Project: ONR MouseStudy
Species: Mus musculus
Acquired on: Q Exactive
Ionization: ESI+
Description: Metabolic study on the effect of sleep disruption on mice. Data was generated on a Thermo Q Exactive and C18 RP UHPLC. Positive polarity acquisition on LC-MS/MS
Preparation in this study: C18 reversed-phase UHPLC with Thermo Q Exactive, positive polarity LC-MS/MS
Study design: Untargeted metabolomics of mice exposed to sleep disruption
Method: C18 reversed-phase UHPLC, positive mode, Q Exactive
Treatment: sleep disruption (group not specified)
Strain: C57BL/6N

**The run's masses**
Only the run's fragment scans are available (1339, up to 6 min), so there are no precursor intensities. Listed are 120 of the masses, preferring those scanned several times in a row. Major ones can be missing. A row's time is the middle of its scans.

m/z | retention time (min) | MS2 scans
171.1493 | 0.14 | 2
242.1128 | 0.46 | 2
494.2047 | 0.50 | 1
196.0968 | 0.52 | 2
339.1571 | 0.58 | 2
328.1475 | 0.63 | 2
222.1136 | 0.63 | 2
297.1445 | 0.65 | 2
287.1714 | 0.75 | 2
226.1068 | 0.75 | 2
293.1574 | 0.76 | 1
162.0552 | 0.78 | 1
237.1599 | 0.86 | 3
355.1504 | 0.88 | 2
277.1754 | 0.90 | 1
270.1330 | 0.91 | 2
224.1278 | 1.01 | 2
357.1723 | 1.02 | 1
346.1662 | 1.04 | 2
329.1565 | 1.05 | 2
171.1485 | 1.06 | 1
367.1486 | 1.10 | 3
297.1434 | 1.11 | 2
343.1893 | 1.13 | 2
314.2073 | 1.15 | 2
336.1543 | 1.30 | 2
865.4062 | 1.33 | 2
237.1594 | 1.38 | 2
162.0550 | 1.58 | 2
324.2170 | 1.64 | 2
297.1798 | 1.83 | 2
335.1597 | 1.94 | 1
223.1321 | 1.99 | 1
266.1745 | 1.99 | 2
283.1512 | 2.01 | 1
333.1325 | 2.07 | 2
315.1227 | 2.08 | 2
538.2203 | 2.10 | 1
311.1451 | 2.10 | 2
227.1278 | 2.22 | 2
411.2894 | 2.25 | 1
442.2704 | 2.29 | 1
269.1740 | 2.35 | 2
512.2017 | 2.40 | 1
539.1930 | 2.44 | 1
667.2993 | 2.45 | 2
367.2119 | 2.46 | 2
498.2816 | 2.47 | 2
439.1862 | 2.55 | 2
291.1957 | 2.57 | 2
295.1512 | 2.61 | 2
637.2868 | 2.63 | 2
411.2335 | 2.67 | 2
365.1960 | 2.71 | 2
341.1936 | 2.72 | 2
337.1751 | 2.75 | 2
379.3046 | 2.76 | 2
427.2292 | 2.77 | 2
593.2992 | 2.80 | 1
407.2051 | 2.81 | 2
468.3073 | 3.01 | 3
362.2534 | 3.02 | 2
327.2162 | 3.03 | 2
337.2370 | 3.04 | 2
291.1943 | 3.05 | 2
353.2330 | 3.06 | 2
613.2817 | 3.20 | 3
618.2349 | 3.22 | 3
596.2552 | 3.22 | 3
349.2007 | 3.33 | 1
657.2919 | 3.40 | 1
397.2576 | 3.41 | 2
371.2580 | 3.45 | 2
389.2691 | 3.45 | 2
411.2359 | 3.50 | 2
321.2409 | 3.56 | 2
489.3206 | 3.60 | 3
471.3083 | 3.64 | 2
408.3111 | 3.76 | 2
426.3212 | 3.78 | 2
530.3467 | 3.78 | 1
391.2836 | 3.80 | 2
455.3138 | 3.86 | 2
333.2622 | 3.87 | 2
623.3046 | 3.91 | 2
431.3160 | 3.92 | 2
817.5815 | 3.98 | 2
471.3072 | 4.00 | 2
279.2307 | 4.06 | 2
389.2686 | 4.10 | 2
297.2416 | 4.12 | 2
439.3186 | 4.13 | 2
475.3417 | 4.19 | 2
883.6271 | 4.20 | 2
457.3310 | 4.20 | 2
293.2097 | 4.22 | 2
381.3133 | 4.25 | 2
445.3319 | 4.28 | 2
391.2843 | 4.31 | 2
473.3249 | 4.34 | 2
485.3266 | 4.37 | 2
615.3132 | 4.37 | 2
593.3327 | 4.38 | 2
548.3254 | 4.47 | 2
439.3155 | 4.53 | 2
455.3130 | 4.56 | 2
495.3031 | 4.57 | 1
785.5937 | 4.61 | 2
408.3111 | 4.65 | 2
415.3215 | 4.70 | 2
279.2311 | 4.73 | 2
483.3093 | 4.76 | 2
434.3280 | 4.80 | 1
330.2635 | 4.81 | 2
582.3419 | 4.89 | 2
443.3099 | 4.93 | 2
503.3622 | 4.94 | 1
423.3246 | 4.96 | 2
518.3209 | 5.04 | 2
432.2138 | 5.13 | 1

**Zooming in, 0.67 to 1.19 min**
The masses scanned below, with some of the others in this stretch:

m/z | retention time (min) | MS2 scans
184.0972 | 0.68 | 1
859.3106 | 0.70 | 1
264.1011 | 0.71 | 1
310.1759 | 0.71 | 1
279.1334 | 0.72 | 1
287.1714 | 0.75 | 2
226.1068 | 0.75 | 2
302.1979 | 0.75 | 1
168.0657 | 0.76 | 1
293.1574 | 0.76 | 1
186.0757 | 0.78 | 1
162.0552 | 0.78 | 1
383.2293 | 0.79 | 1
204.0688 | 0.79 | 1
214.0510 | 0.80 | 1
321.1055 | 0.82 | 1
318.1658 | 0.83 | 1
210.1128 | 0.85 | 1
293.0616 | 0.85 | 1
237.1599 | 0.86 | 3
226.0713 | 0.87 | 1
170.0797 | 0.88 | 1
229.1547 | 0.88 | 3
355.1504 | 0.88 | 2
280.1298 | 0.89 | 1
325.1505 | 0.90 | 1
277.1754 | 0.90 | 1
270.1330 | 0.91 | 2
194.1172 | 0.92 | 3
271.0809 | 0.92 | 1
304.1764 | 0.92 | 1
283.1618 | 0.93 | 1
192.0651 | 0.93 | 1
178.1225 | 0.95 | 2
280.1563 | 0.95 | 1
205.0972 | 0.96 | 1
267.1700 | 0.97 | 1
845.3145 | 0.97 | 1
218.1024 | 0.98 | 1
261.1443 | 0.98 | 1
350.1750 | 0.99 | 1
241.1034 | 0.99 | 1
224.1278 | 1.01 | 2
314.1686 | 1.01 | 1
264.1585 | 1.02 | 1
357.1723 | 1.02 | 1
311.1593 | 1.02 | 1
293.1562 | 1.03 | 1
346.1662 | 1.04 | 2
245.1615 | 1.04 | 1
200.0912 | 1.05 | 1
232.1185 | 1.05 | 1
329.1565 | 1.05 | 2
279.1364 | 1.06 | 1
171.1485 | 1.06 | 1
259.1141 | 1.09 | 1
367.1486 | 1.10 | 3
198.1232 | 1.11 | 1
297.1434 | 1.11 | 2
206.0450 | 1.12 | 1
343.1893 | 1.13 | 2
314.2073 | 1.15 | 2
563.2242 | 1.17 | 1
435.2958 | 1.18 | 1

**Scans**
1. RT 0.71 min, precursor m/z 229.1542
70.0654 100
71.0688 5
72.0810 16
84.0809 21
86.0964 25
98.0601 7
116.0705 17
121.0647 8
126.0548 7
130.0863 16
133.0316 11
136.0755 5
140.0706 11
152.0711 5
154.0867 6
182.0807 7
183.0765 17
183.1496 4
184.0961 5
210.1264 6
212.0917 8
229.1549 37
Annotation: C11H21N2O3+; most likely C11H20N2O3 as [M+H]+. No structure assigned.
Annotated peaks:
  229.1549 C11H21N2O3+ (precursor)
  184.0961 C9H14NO3+ (loss of C2H7N)
  183.1496 C10H19N2O+ (loss of CH2O2)
  154.0867 C8H12NO2+ (loss of C3H9NO)
  152.0711 C8H10NO2+
  140.0706 C7H10NO2+ (loss of C4H11NO)
  136.0755 C8H10NO+
  130.0863 C6H12NO2+ (loss of C5H9NO)
  126.0548 C6H8NO2+
  121.0647 C8H9O+
  116.0705 C5H10NO2+
  98.0601 C5H8NO+
  86.0964 C5H12N+
  84.0809 C5H10N+
  72.0810 C4H10N+
  70.0654 C4H8N+
Chance of each structure for C11H20N2O3 [M+H]+:
  Pro-ile, CCC(C)C(NC(=O)C1CCCN1)C(=O)O: 0.18
  not listed: 0.82

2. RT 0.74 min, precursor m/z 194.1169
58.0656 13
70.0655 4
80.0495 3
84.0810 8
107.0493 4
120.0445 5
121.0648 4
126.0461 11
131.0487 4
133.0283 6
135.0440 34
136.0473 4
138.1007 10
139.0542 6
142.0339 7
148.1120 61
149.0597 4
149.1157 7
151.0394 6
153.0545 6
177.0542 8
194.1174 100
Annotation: C11H16NO2+; most likely C11H15NO2 as [M+H]+. No structure assigned.
Annotated peaks:
  194.1174 C11H16NO2+ (precursor)
  149.0597 C9H9O2+ (loss of C2H7N)
  148.1120 C10H14N+ (loss of CH2O2)
  135.0440 C8H7O2+ (loss of C3H9N)
  131.0487 C9H7O+
  126.0461 C10H6+•
  121.0648 C8H9O+ (loss of C3H7NO)
  120.0445 C7H6NO+ (loss of C4H10O)
  107.0493 C7H7O+ (loss of C4H9NO)
  84.0810 C5H10N+
  80.0495 C5H6N+
  70.0655 C4H8N+
  58.0656 C3H8N+

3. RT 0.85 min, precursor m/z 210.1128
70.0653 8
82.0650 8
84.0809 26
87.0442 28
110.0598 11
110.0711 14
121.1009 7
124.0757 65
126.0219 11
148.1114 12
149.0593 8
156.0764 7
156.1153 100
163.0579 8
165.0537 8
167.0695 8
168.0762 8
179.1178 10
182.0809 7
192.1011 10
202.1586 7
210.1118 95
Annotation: C11H16NO3+; most likely C11H15NO3 as [M+H]+. No structure assigned.
Annotated peaks:
  210.1118 C11H16NO3+ (precursor)
  192.1011 C11H14NO2+ (loss of H2O)
  182.0809 C9H12NO3+ (loss of C2H4)
  167.0695 C9H11O3+ (loss of C2H5N)
  165.0537 C9H9O3+ (loss of C2H7N)
  149.0593 C9H9O2+ (loss of C2H7NO)
  148.1114 C10H14N+ (loss of CH2O3)
  124.0757 C7H10NO+ (loss of C4H6O2)
  110.0598 C6H8NO+
  87.0442 C4H7O2+
  84.0809 C5H10N+
  82.0650 C5H8N+
  70.0653 C4H8N+

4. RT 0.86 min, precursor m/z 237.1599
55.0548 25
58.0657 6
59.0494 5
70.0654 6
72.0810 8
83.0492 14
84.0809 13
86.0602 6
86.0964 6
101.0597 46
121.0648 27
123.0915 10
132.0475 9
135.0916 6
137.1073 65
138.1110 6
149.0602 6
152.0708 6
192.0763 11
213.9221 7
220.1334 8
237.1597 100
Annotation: Tentative composition C13H21N2O2+.
Annotated peaks:
  237.1597 C13H21N2O2+ (precursor)
  220.1334 C13H18NO2+ (loss of NH3)
  152.0708 C8H10NO2+ (loss of C5H11N)
  149.0602 C9H9O2+ (loss of C4H12N2)
  137.1073 C8H13N2+
  135.0916 C8H11N2+
  123.0915 C7H11N2+
  121.0648 C8H9O+
  101.0597 C5H9O2+
  86.0964 C5H12N+
  86.0602 C4H8NO+
  84.0809 C5H10N+
  83.0492 C5H7O+
  72.0810 C4H10N+
  70.0654 C4H8N+
  59.0494 C3H7O+
  58.0657 C3H8N+
  55.0548 C4H7+

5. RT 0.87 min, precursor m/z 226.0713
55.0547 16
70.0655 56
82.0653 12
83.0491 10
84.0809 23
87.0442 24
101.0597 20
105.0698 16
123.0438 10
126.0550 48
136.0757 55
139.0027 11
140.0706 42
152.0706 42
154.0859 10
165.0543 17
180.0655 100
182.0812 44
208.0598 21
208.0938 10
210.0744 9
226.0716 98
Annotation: C10H12NO5+; most likely C10H11NO5 as [M+H]+. No structure assigned.
Annotated peaks:
  226.0716 C10H12NO5+ (precursor)
  208.0598 C10H10NO4+ (loss of H2O)
  182.0812 C9H12NO3+ (loss of CO2)
  180.0655 C9H10NO3+ (loss of CH2O2)
  165.0543 C9H9O3+ (loss of CH3NO2)
  154.0859 C8H12NO2+ (loss of C2O3)
  152.0706 C8H10NO2+ (loss of C2H2O3)
  140.0706 C7H10NO2+ (loss of C3H2O3)
  136.0757 C8H10NO+ (loss of C2H2O4)
  126.0550 C6H8NO2+
  123.0438 C7H7O2+
  105.0698 C8H9+
  101.0597 C5H9O2+
  87.0442 C4H7O2+
  83.0491 C5H7O+
  82.0653 C5H8N+
  70.0655 C4H8N+
  55.0547 C4H7+

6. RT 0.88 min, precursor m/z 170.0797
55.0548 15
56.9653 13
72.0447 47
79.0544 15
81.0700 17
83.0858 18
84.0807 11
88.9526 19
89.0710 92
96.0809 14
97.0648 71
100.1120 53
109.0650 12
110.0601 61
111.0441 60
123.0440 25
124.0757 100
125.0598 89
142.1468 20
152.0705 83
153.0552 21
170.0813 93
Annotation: Composition C8H12NO3+; not identified further.
Annotated peaks:
  170.0813 C8H12NO3+ (precursor)
  153.0552 C8H9O3+ (loss of NH3)
  152.0705 C8H10NO2+ (loss of H2O)
  125.0598 C7H9O2+ (loss of CH3NO)
  124.0757 C7H10NO+ (loss of CH2O2)
  123.0440 C7H7O2+ (loss of CH5NO)
  111.0441 C6H7O2+ (loss of C2H5NO)
  110.0601 C6H8NO+ (loss of C2H4O2)
  109.0650 C7H9O+ (loss of CH3NO2)
  97.0648 C6H9O+ (loss of C2H3NO2)
  96.0809 C6H10N+ (loss of C2H2O3)
  84.0807 C5H10N+ (loss of C3H2O3)
  83.0858 C6H11+ (loss of C2HNO3)
  81.0700 C6H9+ (loss of C2H3NO3)
  79.0544 C6H7+ (loss of C2H5NO3)
  72.0447 C3H6NO+ (loss of C5H6O2)
  55.0548 C4H7+

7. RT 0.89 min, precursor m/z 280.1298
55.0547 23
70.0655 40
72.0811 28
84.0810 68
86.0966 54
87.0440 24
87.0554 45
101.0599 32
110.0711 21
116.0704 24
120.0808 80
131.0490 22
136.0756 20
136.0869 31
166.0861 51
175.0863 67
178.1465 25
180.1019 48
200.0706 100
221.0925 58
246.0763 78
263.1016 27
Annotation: Formula C13H17N3O4, ion [M+H]+. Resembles asparaginyl-phenylalanine (NC(CC(N)=O)C(=O)NC(Cc1ccccc1)C(=O)O) but not peak for peak; possibly an isomer.
Annotated peaks:
  263.1016 C13H15N2O4+ (loss of NH3)
  221.0925 C11H13N2O3+ (loss of C2H5NO)
  200.0706 C12H10NO2+
  175.0863 C10H11N2O+
  166.0861 C9H12NO2+
  136.0869 C7H10N3+
  131.0490 C9H7O+
  120.0808 C8H10N+
  87.0554 C3H7N2O+
  86.0966 C5H12N+
  84.0810 C5H10N+
  72.0811 C4H10N+
  70.0655 C4H8N+

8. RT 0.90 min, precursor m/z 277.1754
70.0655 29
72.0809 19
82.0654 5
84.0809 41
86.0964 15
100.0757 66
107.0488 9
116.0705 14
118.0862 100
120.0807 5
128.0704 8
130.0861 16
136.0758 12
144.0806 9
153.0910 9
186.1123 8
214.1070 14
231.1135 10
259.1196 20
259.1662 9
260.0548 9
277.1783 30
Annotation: C12H25N2O5+; most likely C12H24N2O5 as [M+H]+. No structure assigned. Likely class: Carboxylic acids and derivatives.
Annotated peaks:
  277.1783 C12H25N2O5+ (precursor)
  259.1662 C12H23N2O4+ (loss of H2O)
  214.1070 C10H16NO4+
  186.1123 C9H16NO3+ (loss of C3H9NO2)
  153.0910 C9H13O2+
  144.0806 C10H10N+
  136.0758 C8H10NO+
  130.0861 C6H12NO2+
  128.0704 C6H10NO2+
  120.0807 C8H10N+
  118.0862 C5H12NO2+
  116.0705 C5H10NO2+
  107.0488 C7H7O+
  100.0757 C5H10NO+
  86.0964 C5H12N+
  84.0809 C5H10N+
  82.0654 C5H8N+
  72.0809 C4H10N+
  70.0655 C4H8N+

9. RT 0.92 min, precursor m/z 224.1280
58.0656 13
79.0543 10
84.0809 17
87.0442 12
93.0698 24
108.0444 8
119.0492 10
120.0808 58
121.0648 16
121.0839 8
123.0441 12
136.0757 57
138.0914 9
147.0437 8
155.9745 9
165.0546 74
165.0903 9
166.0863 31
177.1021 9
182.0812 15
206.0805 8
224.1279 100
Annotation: Composition C12H18NO3+; not identified further. A better scan would help confirm this.
Annotated peaks:
  224.1279 C12H18NO3+ (precursor)
  182.0812 C9H12NO3+ (loss of C3H6)
  166.0863 C9H12NO2+ (loss of C3H6O)
  165.0903 C10H13O2+ (loss of C2H5NO)
  165.0546 C9H9O3+ (loss of C3H9N)
  147.0437 C9H7O2+
  138.0914 C8H12NO+ (loss of C4H6O2)
  136.0757 C8H10NO+ (loss of C4H8O2)
  123.0441 C7H7O2+
  121.0648 C8H9O+
  120.0808 C8H10N+
  119.0492 C8H7O+
  108.0444 C6H6NO+
  93.0698 C7H9+
  87.0442 C4H7O2+
  84.0809 C5H10N+
  79.0543 C6H7+
  58.0656 C3H8N+

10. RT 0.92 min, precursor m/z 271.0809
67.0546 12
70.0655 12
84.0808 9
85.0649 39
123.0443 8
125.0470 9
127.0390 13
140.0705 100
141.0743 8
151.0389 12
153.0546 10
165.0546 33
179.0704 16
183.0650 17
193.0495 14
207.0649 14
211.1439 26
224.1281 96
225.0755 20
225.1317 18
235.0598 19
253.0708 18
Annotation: Neutral losses: H2O to 253.0708, 2 H2O to 235.0598, CH2O2 to 225.0755, CH2O2 + H2O to 207.0649. By mass alone: 84.0808 C5H10N+, 70.0655 C4H8N+, 67.0546 C5H7+.

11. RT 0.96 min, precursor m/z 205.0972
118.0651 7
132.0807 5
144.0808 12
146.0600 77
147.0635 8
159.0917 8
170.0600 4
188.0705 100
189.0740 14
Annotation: Putatively Tryptophan (C11H12N2O2, [M+H]+): NC(Cc1c[nH]c2ccccc12)C(=O)O Ambiguous: O=C(O)CNCc1c[nH]c2ccccc12 fits too.
Annotated peaks:
  188.0705 C11H10NO2+ (loss of NH3)
  170.0600 C11H8NO+ (loss of H2O + NH3)
  159.0917 C10H11N2+ (loss of CH2O2)
  146.0600 C9H8NO+ (loss of C2H5NO)
  144.0808 C10H10N+ (loss of CH3NO2)
  132.0807 C9H10N+ (loss of C2H3NO2)
  118.0651 C8H8N+ (loss of C3H5NO2)

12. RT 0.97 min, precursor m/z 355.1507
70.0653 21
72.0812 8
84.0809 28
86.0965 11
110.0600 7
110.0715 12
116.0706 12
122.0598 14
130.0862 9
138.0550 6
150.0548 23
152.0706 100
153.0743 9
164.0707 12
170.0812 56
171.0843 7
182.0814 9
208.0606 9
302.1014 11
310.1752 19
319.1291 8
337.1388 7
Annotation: C16H23N2O7+; most likely C16H22N2O7 as [M+H]+. No structure assigned.
Annotated peaks:
  337.1388 C16H21N2O6+ (loss of H2O)
  319.1291 C16H19N2O5+ (loss of 2 H2O)
  302.1014 C16H16NO5+ (loss of 2 H2O + NH3)
  208.0606 C10H10NO4+
  182.0814 C9H12NO3+
  170.0812 C8H12NO3+
  164.0707 C9H10NO2+
  152.0706 C8H10NO2+
  150.0548 C8H8NO2+
  138.0550 C7H8NO2+
  130.0862 C6H12NO2+
  122.0598 C7H8NO+
  116.0706 C5H10NO2+
  110.0600 C6H8NO+
  86.0965 C5H12N+
  84.0809 C5H10N+
  72.0812 C4H10N+
  70.0653 C4H8N+

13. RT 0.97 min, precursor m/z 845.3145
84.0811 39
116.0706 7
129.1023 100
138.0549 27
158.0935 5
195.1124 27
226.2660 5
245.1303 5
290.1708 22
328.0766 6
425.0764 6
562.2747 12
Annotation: Tentative composition C31H54N6O19P+.
Annotated peaks:
  290.1708 C12H24N3O5+
  245.1303 C12H22O3P+
  129.1023 C6H13N2O+
  116.0706 C5H10NO2+
  84.0811 C5H10N+
Chance of each structure for C31H53N6O19P [M+H]+:
  CC(=O)NC1C(O)OC(COP(=O)(O)O)C(O)C1OC(C)C(=O)NC(C)C(=O)NC(CCC(=O)NC(CCCCN)C(=O)NC(C)C(=O)OC(C)C(=O)O)C(=O)O (in silico): 0.06
  CC(=O)NC1C(OP(=O)(O)O)OC(CO)C(O)C1OC(C)C(=O)NC(C)C(=O)NC(CCC(=O)NC(CCCCN)C(=O)NC(C)C(=O)OC(C)C(=O)O)C(=O)O (in silico): 0.04
  not listed: 0.90

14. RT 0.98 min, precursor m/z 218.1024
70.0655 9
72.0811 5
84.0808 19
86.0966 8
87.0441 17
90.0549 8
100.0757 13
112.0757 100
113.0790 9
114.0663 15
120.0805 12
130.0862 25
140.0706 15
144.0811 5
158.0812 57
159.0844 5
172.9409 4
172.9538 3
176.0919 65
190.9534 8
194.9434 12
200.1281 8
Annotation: C9H16NO5+; most likely C9H15NO5 as [M+H]+. No structure assigned. Likely class: Carboxylic acids and derivatives.
Annotated peaks:
  176.0919 C7H14NO4+ (loss of C2H2O)
  158.0812 C7H12NO3+ (loss of C2H4O2)
  140.0706 C7H10NO2+ (loss of C2H6O3)
  130.0862 C6H12NO2+ (loss of C3H4O3)
  120.0805 C8H10N+
  112.0757 C6H10NO+
  100.0757 C5H10NO+
  90.0549 C3H8NO2+
  87.0441 C4H7O2+
  86.0966 C5H12N+
  84.0808 C5H10N+
  72.0811 C4H10N+
  70.0655 C4H8N+
Chance of each structure for C9H15NO5 [M+H]+:
  2-acetamidoheptanedioic acid, CC(=O)NC(CCCCC(=O)O)C(=O)O (in silico): 0.12
  not listed: 0.88

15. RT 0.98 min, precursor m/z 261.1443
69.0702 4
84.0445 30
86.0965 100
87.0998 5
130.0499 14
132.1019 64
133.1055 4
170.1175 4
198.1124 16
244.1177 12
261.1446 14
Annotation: C11H20N2O5, seen as [M+H]+. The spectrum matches gamma-Glutamylleucine, CC(C)CC(NC(=O)CCC(N)C(=O)O)C(=O)O (MSI level 2). No standard was run, so an isomer is possible.
Annotated peaks:
  261.1446 C11H21N2O5+ (precursor)
  244.1177 C11H18NO5+ (loss of NH3)
  198.1124 C10H16NO3+ (loss of CH5NO2)
  170.1175 C9H16NO2+ (loss of C2H5NO3)
  132.1019 C6H14NO2+
  130.0499 C5H8NO3+
  86.0965 C5H12N+
  84.0445 C4H6NO+

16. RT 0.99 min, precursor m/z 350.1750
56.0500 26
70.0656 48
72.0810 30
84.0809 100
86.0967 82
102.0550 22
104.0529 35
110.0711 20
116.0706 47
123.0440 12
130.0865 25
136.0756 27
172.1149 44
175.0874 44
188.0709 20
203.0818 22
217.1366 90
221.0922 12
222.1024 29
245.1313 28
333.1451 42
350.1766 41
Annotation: C14H28N3O5S+; most likely C14H27N3O5S as [M+H]+. No structure assigned.
Annotated peaks:
  350.1766 C14H28N3O5S+ (precursor)
  245.1313 C11H21N2O2S+
  221.0922 C11H13N2O3+
  217.1366 C10H21N2OS+
  203.0818 C11H11N2O2+
  188.0709 C11H10NO2+
  175.0874 C10H11N2O+
  172.1149 C9H18NS+
  136.0756 C8H10NO+
  130.0865 C6H12NO2+
  123.0440 C7H7O2+
  116.0706 C5H10NO2+
  110.0711 C5H8N3+
  104.0529 C4H10NS+
  102.0550 C4H8NO2+
  86.0967 C5H12N+
  84.0809 C5H10N+
  72.0810 C4H10N+
  70.0656 C4H8N+
  56.0500 C3H6N+

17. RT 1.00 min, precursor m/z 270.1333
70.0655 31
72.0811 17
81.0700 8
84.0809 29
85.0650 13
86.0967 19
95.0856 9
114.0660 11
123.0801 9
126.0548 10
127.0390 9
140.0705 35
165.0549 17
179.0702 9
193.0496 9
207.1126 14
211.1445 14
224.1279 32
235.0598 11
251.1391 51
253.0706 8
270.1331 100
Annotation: C13H20NO5+; most likely C13H19NO5 as [M+H]+. No structure assigned. A better scan would help confirm this.
Annotated peaks:
  270.1331 C13H20NO5+ (precursor)
  224.1279 C12H18NO3+ (loss of CH2O2)
  193.0496 C10H9O4+
  179.0702 C10H11O3+ (loss of C3H9NO2)
  165.0549 C9H9O3+
  140.0705 C7H10NO2+
  127.0390 C6H7O3+
  126.0548 C6H8NO2+
  123.0801 C8H11O+
  95.0856 C7H11+
  86.0967 C5H12N+
  85.0650 C5H9O+
  84.0809 C5H10N+
  81.0700 C6H9+
  72.0811 C4H10N+
  70.0655 C4H8N+

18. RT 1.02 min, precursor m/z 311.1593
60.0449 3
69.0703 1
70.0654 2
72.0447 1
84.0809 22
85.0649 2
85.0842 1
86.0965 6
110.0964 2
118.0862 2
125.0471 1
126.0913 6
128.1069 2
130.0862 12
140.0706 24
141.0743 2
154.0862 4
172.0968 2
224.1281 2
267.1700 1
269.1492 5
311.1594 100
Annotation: C15H23N2O5+; most likely C15H22N2O5 as [M+H]+. No structure assigned.
Annotated peaks:
  311.1594 C15H23N2O5+ (precursor)
  269.1492 C13H21N2O4+ (loss of C2H2O)
  267.1700 C14H23N2O3+ (loss of CO2)
  224.1281 C12H18NO3+ (loss of C3H5NO2)
  172.0968 C8H14NO3+
  154.0862 C8H12NO2+
  140.0706 C7H10NO2+
  130.0862 C6H12NO2+
  128.1069 C7H14NO+
  126.0913 C7H12NO+
  118.0862 C5H12NO2+
  110.0964 C7H12N+
  86.0965 C5H12N+
  85.0649 C5H9O+
  84.0809 C5H10N+
  72.0447 C3H6NO+
  70.0654 C4H8N+
  69.0703 C5H9+
  60.0449 C2H6NO+
Chance of each structure for C15H22N2O5 [M+H]+:
  COc1cn(CCCCC(NC(C)=O)C(=O)O)c(C)cc1=O (in silico): 0.07
  CCc1c(O)c(=O)ccn1CCCCC(NC(C)=O)C(=O)O (in silico): 0.03
  not listed: 0.90

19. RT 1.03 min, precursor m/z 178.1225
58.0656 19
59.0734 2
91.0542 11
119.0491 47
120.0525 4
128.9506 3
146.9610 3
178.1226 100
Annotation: Composition C11H16NO+; not identified further. Likely class: Benzene and substituted derivatives.
Annotated peaks:
  178.1226 C11H16NO+ (precursor)
  119.0491 C8H7O+ (loss of C3H9N)
  91.0542 C7H7+ (loss of C4H9NO)
  58.0656 C3H8N+
Chance of each structure for C11H16NO [M]+:
  (3-formylphenyl)methyl-trimethylazanium, C[N+](C)(C)Cc1cccc(C=O)c1: 0.34
  (2-formylphenyl)methyl-trimethylazanium, C[N+](C)(C)Cc1ccccc1C=O: 0.27
  trimethyl(phenacyl)azanium, C[N+](C)(C)CC(=O)c1ccccc1: 0.16
  (4-formylphenyl)methyl-trimethylazanium, C[N+](C)(C)Cc1ccc(C=O)cc1: 0.04
  not listed: 0.19

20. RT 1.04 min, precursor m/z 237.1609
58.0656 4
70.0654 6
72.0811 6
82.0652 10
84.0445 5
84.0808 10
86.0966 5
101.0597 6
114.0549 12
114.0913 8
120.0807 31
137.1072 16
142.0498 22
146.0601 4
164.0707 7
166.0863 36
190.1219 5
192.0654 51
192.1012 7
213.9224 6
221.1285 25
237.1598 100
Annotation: Tentative composition C13H21N2O2+.
Annotated peaks:
  237.1598 C13H21N2O2+ (precursor)
  221.1285 C12H17N2O2+ (loss of CH4)
  192.1012 C11H14NO2+ (loss of C2H7N)
  190.1219 C12H16NO+ (loss of CH5NO)
  166.0863 C9H12NO2+ (loss of C4H9N)
  164.0707 C9H10NO2+ (loss of C4H11N)
  137.1072 C8H13N2+
  120.0807 C8H10N+
  114.0913 C6H12NO+
  114.0549 C5H8NO2+
  101.0597 C5H9O2+
  86.0966 C5H12N+
  84.0808 C5H10N+
  84.0445 C4H6NO+
  82.0652 C5H8N+
  72.0811 C4H10N+
  70.0654 C4H8N+
  58.0656 C3H8N+

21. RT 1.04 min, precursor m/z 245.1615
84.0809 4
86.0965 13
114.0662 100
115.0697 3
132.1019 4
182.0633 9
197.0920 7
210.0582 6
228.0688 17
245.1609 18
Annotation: C10H21N4O3+; most likely C10H20N4O3 as [M+H]+. No structure assigned.
Annotated peaks:
  245.1609 C10H21N4O3+ (precursor)
  114.0662 C4H8N3O+
  86.0965 C5H12N+
  84.0809 C5H10N+
Chance of each structure for C10H20N4O3 [M+H]+:
  CCC(C)C(NC(=O)CN(C)C(=N)N)C(=O)O: 0.16
  CC(C)CC(NC(=O)CN(C)C(=N)N)C(=O)O: 0.11
  not listed: 0.73

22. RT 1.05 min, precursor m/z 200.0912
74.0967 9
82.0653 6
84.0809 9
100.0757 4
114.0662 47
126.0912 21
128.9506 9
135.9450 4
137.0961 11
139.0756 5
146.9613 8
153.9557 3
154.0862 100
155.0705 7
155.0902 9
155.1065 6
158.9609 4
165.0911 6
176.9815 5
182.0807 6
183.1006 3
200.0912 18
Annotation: Appears at about the same time as scan 14, and the two masses fit one molecule, C9H15NO5, as [M+H]+ there and [M+H-H2O]+ here. So this ion is probably C9H14NO4+.
Annotated peaks:
  200.0912 C9H14NO4+ (precursor)
  182.0807 C9H12NO3+ (loss of H2O)
  155.0705 C8H11O3+ (loss of CH3NO)
  154.0862 C8H12NO2+ (loss of CH2O2)
  139.0756 C8H11O2+ (loss of CH3NO2)
  126.0912 C7H12NO+ (loss of C2H2O3)
  84.0809 C5H10N+
  82.0653 C5H8N+
Chance of each structure for C9H13NO4 [M+H]+:
  1-(2-oxopropanoyl)piperidine-2-carboxylic acid, CC(=O)C(=O)N1CCCCC1C(=O)O: 0.14
  not listed: 0.86

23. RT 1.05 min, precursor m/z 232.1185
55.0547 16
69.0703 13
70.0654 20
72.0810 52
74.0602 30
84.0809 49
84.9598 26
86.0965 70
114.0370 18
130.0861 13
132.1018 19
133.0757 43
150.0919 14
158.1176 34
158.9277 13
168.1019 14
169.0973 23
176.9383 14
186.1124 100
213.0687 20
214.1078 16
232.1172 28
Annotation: C10H18NO5+; most likely C10H17NO5 as [M+H]+. No structure assigned. Likely class: Carboxylic acids and derivatives.
Annotated peaks:
  232.1172 C10H18NO5+ (precursor)
  214.1078 C10H16NO4+ (loss of H2O)
  186.1124 C9H16NO3+ (loss of CH2O2)
  168.1019 C9H14NO2+ (loss of CH2O2 + H2O)
  158.1176 C8H16NO2+ (loss of C2H2O3)
  150.0919 C9H12NO+
  132.1018 C6H14NO2+
  130.0861 C6H12NO2+
  86.0965 C5H12N+
  84.0809 C5H10N+
  74.0602 C3H8NO+
  72.0810 C4H10N+
  70.0654 C4H8N+
  69.0703 C5H9+
  55.0547 C4H7+

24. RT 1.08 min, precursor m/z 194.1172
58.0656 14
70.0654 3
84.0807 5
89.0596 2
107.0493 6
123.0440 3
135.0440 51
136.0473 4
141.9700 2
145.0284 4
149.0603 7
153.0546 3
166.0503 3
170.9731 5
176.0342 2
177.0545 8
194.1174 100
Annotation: C11H16NO2+; most likely C11H15NO2 as [M+H]+. No structure assigned.
Annotated peaks:
  194.1174 C11H16NO2+ (precursor)
  149.0603 C9H9O2+ (loss of C2H7N)
  135.0440 C8H7O2+ (loss of C3H9N)
  123.0440 C7H7O2+ (loss of C4H9N)
  107.0493 C7H7O+ (loss of C4H9NO)
  84.0807 C5H10N+
  70.0654 C4H8N+
  58.0656 C3H8N+

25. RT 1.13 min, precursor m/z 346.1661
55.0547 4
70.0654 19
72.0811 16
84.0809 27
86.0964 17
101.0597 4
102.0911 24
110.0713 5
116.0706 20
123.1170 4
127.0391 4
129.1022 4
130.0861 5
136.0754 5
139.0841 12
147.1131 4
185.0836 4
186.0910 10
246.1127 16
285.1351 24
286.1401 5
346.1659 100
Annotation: By mass alone: 123.1170 C9H15+, 116.0706 C5H10NO2+, 86.0964 C5H12N+, 84.0809 C5H10N+, 72.0811 C4H10N+, 70.0654 C4H8N+, 55.0547 C4H7+. Often a marker: 86.0964 (leucine or isoleucine immonium), 84.0809 (lysine or pipecolate immonium), 70.0654 (proline immonium); isomers are possible.

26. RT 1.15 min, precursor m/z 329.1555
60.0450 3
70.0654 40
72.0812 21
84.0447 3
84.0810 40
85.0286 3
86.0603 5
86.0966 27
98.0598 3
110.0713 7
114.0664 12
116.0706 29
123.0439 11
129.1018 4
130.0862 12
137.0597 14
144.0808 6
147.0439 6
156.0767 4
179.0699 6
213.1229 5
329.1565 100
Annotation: Ranked ion formulas (unconfirmed): C11H25N2O9+ 0.08. By mass alone: 116.0706 C5H10NO2+, 86.0966 C5H12N+, 86.0603 C4H8NO+, 85.0286 C4H5O2+, 84.0810 C5H10N+, 84.0447 C4H6NO+, 72.0812 C4H10N+, 70.0654 C4H8N+, 60.0450 C2H6NO+. Often a marker: 86.0966 (leucine or isoleucine immonium), 84.0810 (lysine or pipecolate immonium), 70.0654 (proline immonium); isomers are possible.

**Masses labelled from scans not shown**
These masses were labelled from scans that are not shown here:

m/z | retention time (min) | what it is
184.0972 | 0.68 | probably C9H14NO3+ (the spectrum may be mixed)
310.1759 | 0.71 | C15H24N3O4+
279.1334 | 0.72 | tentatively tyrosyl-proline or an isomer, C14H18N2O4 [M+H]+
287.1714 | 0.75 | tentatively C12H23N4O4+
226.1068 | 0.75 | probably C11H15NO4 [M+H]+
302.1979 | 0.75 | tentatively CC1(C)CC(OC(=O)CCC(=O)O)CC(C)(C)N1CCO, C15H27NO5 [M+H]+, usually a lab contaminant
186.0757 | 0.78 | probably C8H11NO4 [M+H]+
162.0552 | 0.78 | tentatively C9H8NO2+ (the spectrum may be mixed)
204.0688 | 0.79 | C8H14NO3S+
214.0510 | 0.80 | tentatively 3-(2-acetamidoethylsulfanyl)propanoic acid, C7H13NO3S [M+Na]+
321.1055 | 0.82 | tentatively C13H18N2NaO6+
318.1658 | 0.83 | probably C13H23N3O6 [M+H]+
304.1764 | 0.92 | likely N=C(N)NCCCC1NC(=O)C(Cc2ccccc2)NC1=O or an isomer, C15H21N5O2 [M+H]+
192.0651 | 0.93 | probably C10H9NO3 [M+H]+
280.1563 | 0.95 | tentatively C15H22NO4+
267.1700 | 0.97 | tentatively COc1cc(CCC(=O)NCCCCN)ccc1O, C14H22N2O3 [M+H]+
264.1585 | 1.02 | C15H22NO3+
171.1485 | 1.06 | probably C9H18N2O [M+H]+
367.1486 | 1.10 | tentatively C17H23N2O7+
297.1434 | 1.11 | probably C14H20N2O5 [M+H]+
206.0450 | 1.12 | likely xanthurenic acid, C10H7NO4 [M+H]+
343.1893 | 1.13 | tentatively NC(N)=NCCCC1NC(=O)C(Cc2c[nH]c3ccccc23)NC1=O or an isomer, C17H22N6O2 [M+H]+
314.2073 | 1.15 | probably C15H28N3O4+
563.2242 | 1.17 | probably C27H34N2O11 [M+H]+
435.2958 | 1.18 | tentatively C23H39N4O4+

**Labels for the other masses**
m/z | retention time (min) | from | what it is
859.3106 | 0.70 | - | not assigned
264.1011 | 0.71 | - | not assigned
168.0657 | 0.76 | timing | probably [M+H-H2O]+ of the molecule that gives 186.0757 (C8H11NO4)
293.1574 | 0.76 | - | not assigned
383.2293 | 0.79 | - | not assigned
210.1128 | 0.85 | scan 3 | probably C11H15NO3 [M+H]+
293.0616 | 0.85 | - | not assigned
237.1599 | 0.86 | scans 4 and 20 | tentatively C13H21N2O2+
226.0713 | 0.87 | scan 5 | probably C10H11NO5 [M+H]+
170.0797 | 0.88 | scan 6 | C8H12NO3+
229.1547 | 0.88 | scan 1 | probably C11H20N2O3 [M+H]+
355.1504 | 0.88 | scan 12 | probably C16H22N2O7 [M+H]+
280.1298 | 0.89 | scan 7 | tentatively asparaginyl-phenylalanine or an isomer, C13H17N3O4 [M+H]+
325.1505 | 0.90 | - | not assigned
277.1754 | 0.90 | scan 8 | probably C12H24N2O5 [M+H]+
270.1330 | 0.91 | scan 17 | probably C13H19NO5 [M+H]+
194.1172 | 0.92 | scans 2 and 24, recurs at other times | probably C11H15NO2 [M+H]+ (perhaps background, or a peak's tail)
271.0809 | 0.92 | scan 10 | not assigned
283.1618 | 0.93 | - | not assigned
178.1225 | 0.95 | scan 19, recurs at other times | C11H16NO+ (perhaps background, or a peak's tail)
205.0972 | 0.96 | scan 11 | putatively Tryptophan or an isomer, C11H12N2O2 [M+H]+
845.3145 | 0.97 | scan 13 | tentatively C31H54N6O19P+
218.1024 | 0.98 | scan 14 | probably C9H15NO5 [M+H]+
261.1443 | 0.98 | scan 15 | putatively gamma-Glutamylleucine or an isomer, C11H20N2O5 [M+H]+
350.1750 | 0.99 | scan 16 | probably C14H27N3O5S [M+H]+
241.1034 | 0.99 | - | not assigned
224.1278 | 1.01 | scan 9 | probably C12H18NO3+
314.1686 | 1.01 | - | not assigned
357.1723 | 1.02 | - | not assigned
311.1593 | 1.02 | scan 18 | probably C15H22N2O5 [M+H]+
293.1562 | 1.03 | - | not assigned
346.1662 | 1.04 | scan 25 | not assigned
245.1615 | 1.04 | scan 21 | probably C10H20N4O3 [M+H]+
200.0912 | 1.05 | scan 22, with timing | probably [M+H-H2O]+ of the molecule that gives 218.1024 (C9H15NO5)
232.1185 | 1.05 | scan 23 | probably C10H17NO5 [M+H]+
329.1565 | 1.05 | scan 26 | not assigned
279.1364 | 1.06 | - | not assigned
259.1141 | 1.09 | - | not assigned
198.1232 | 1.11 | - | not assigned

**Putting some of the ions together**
- At 0.78 min, 2 masses probably come from one molecule, C8H11NO4: 186.0757 [M+H]+ and 168.0657 [M+H-H2O]+.
- At 0.98 min, 2 masses probably come from one molecule, C9H15NO5: 218.1024 [M+H]+ and 200.0912 [M+H-H2O]+.